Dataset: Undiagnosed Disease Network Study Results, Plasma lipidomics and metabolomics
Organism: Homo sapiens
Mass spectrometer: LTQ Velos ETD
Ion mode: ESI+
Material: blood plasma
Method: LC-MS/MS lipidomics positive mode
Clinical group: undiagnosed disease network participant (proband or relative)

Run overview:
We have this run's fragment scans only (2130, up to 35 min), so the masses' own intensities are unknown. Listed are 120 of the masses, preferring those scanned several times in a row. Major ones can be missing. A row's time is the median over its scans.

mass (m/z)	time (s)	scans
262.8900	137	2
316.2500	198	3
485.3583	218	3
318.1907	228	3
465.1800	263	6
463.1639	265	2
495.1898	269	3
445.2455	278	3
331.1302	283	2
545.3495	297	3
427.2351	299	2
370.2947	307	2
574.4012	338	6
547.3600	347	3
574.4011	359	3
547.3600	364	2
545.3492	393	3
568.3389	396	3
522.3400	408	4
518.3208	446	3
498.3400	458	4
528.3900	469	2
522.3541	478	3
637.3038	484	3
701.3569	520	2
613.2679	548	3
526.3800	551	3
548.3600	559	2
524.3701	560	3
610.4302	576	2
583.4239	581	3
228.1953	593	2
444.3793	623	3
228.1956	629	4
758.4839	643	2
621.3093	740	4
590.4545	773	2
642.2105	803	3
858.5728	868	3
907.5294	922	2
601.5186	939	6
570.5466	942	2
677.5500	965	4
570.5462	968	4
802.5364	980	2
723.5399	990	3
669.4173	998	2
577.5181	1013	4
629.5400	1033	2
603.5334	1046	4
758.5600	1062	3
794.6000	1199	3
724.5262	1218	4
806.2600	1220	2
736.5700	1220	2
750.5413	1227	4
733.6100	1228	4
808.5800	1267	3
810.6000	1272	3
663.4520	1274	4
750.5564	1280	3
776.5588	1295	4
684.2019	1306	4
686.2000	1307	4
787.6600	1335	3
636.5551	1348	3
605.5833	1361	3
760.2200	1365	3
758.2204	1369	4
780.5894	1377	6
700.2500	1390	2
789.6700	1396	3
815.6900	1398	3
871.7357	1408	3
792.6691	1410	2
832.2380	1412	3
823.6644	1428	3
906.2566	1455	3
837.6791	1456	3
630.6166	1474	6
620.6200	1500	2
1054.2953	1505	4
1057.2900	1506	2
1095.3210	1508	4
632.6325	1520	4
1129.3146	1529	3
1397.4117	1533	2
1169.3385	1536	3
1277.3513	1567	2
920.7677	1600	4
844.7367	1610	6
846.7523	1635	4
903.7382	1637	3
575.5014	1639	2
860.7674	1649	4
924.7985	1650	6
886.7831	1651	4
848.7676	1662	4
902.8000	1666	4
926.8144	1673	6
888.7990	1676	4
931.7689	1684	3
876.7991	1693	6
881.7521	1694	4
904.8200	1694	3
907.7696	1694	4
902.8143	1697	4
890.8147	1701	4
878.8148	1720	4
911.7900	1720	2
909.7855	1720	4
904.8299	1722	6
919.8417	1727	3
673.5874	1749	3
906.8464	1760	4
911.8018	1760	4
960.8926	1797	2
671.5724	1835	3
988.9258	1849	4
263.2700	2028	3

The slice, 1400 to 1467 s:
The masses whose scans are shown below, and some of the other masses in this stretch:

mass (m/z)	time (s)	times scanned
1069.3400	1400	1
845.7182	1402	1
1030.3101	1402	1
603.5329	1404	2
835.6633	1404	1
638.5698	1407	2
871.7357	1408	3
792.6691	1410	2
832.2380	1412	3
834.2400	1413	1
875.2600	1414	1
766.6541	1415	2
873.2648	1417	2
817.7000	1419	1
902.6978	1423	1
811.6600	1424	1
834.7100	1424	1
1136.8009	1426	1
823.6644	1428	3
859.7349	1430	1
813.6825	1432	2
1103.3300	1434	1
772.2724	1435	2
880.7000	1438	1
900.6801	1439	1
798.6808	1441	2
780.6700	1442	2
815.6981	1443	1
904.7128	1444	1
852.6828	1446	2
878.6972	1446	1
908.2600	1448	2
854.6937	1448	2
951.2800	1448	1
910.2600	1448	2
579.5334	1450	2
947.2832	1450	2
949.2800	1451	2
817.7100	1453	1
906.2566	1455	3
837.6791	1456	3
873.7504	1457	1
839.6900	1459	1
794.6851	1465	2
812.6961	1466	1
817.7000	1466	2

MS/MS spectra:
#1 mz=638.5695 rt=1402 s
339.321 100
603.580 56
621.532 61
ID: Composition C39H76NO5+; not identified further. A better scan would help confirm this. Much of the strong signal is not assigned to this ion.

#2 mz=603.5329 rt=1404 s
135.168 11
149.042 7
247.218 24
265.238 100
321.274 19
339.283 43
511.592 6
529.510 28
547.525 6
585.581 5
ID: Ion formula probably C39H71O4+. Much of the strong signal is not assigned to this ion.

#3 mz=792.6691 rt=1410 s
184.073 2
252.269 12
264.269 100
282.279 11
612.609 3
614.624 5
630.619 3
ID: Likely the lipid HexCer 42:2;O2 (C48H91NO8, [M+H-H2O]+).
Peak assignments:
  m/z 252.269 C17H34N+
  m/z 264.269 C18H34N+
  m/z 282.279 C18H36NO+
  m/z 614.624 C42H80NO+

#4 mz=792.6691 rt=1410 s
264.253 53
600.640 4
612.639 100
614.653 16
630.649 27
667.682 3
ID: Composition C48H90NO7+; not identified further. A better scan would help confirm this.

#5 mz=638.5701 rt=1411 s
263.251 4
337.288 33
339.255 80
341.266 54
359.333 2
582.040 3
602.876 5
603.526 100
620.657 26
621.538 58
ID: Ion formula probably C39H76NO5+.

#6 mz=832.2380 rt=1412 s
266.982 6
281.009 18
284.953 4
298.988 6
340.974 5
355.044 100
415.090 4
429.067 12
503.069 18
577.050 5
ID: Likely siloxane background ion. A better scan would help confirm this.

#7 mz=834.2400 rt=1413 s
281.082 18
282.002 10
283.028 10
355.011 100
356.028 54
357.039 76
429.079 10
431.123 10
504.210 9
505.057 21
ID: Likely siloxane background ion. A better scan would help confirm this.

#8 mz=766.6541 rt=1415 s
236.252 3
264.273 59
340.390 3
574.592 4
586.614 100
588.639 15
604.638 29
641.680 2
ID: Composition C46H88NO7+; not identified further. A better scan would help confirm this.

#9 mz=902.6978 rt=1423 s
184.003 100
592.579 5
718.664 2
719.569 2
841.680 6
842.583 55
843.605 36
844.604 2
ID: Likely the lipid PC O-46:7 (C54H96NO7P, [M+H]+). A better scan would help confirm this.

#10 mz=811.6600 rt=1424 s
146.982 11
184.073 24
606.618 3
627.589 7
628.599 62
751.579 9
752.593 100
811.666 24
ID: Likely the lipid SM 40:0;O2 (C45H93N2O6P, [M+Na]+).
Peak assignments:
  m/z 146.982 C2H5NaO4P+
  m/z 628.599 C40H79NNaO2+
  m/z 752.593 C42H84NNaO6P+
  m/z 811.666 C45H93N2NaO6P+ (precursor)

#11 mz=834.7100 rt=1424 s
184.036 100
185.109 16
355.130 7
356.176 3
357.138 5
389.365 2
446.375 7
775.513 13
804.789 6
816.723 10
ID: A weak lead: SM 42:0;O3, C47H97N2O7P, [M+H]+. The selected precursor is its M+1 isotope peak.

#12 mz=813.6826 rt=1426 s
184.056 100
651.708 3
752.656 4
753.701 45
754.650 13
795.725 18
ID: Ion formula probably C47H94N2O6P+. Much of the strong signal is not assigned to this ion.

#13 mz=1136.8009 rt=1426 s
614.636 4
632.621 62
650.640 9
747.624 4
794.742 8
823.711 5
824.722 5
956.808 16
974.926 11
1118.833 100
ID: Ion formula probably C60H114NO18+. A better scan would help confirm this. Much of the strong signal is not assigned to this ion.

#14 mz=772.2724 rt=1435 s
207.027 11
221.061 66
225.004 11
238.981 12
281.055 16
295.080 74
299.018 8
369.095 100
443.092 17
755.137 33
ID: Likely siloxane background ion. A better scan would help confirm this.

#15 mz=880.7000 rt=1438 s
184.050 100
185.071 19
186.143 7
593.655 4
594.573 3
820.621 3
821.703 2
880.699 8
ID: Ion formula probably C52H97NO7P+. The selected precursor is its M+2 isotope peak.

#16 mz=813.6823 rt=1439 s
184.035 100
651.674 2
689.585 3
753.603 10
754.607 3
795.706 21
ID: Ion formula probably C47H94N2O6P+.

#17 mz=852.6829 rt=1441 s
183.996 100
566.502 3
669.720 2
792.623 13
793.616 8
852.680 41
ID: Ion formula probably C50H95NO7P+. A better scan would help confirm this.

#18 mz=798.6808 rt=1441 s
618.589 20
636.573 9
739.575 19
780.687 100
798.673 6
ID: Ion formula probably C47H92NO8+. A better scan would help confirm this. Much of the strong signal is not assigned to this ion.

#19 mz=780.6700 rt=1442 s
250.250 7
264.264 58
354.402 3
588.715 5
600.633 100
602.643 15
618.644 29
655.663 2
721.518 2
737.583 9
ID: Composition C47H90NO7+; not identified further. A better scan would help confirm this.

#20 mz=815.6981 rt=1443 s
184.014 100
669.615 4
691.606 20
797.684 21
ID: Ion formula probably C47H96N2O6P+.

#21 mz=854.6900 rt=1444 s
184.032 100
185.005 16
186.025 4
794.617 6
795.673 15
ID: A weak lead: PC O-42:4, C50H94NO7P, [M+H]+. The selected precursor is its M+2 isotope peak.

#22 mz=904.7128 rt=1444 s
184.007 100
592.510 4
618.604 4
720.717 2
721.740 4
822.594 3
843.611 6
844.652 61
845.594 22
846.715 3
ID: Ion formula probably C54H99NO7P+. A better scan would help confirm this.

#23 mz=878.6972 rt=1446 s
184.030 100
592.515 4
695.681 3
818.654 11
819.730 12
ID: Ion formula probably C52H97NO7P+. A better scan would help confirm this.
Peak assignments:
  m/z 818.654 C50H91O6P+•

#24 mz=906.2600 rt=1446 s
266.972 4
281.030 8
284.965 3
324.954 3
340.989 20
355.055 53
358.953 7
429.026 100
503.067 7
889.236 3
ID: Likely siloxane background ion. A better scan would help confirm this.

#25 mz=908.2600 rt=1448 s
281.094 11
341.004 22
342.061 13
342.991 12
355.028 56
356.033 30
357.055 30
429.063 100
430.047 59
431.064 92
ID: Likely siloxane background ion. A better scan would help confirm this.

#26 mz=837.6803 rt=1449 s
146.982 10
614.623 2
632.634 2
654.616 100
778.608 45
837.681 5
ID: Likely the lipid SM 42:1;O2 (C47H95N2O6P, [M+Na]+).
Peak assignments:
  m/z 146.982 C2H5NaO4P+
  m/z 778.608 C44H86NNaO6P+
  m/z 837.681 C47H95N2NaO6P+ (precursor)

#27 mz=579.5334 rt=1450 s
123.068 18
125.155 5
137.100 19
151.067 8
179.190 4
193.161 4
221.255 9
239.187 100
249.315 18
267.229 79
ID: Composition C37H71O4+; not identified further. A better scan would help confirm this.

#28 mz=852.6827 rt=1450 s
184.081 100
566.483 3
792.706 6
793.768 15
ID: Ion formula probably C50H95NO7P+. A better scan would help confirm this.

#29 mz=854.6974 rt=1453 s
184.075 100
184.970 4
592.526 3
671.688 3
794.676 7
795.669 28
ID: Ion formula probably C50H97NO7P+.
Peak assignments:
  m/z 184.075 C12H10NO+
  m/z 794.676 C48H93NO5P+

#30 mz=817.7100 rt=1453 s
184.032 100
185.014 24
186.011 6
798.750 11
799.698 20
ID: Ion formula probably C47H98N2O6P+. A better scan would help confirm this.

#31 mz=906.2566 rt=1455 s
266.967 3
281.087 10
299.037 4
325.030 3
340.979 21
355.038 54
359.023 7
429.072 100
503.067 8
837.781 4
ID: Likely siloxane background ion. A better scan would help confirm this.

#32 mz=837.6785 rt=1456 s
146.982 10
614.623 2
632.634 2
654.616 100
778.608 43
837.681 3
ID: Likely the lipid SM 42:1;O2 (C47H95N2O6P, [M+Na]+).
Peak assignments:
  m/z 146.982 C2H5NaO4P+
  m/z 778.608 C44H86NNaO6P+
  m/z 837.681 C47H95N2NaO6P+ (precursor)

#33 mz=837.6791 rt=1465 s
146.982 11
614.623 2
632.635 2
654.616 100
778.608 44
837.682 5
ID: Likely the lipid SM 42:1;O2 (C47H95N2O6P, [M+Na]+).
Peak assignments:
  m/z 146.982 C2H5NaO4P+
  m/z 778.608 C44H86NNaO6P+
  m/z 837.682 C47H95N2NaO6P+ (precursor)

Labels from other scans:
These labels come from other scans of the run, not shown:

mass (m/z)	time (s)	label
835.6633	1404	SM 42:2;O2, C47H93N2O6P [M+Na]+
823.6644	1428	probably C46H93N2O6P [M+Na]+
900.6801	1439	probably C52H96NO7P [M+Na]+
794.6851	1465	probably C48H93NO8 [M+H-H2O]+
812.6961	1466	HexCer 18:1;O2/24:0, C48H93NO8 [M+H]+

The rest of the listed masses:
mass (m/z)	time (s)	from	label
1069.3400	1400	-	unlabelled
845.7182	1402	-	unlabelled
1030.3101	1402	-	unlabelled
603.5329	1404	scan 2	tentatively C39H71O4+ (the spectrum may be mixed)
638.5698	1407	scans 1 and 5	probably C39H76NO5+ (the spectrum may be mixed)
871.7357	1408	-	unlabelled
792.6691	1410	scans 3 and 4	likely HexCer 42:2;O2, C48H91NO8 [M+H-H2O]+
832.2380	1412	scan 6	probably a siloxane background ion
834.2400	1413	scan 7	probably a siloxane background ion
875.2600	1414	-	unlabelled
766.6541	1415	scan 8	probably C46H88NO7+
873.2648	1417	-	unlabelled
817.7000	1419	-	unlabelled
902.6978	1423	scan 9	likely PC O-46:7, C54H96NO7P [M+H]+
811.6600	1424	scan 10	likely SM 40:0;O2, C45H93N2O6P [M+Na]+
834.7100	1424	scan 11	perhaps an isotope peak of C47H98N2O7P+
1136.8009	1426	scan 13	tentatively C60H114NO18+ (the spectrum may be mixed)
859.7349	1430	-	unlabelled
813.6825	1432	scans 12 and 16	tentatively C47H94N2O6P+ (the spectrum may be mixed)
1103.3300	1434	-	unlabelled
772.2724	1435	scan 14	probably a siloxane background ion
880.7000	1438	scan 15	perhaps an isotope peak of C52H97NO7P+
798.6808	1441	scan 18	tentatively C47H92NO8+ (the spectrum may be mixed)
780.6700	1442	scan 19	probably C47H90NO7+
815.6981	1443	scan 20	tentatively C47H96N2O6P+
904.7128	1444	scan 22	tentatively C54H99NO7P+
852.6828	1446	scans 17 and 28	tentatively C50H95NO7P+
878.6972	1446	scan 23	tentatively C52H97NO7P+
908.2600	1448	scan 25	probably a siloxane background ion
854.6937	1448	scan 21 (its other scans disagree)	perhaps an isotope peak of C50H95NO7P+
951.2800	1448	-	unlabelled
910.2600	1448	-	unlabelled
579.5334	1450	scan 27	probably C37H71O4+
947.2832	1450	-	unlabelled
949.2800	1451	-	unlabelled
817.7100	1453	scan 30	tentatively C47H98N2O6P+
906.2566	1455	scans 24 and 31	probably a siloxane background ion
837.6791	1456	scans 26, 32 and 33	likely SM 42:1;O2, C47H95N2O6P [M+Na]+
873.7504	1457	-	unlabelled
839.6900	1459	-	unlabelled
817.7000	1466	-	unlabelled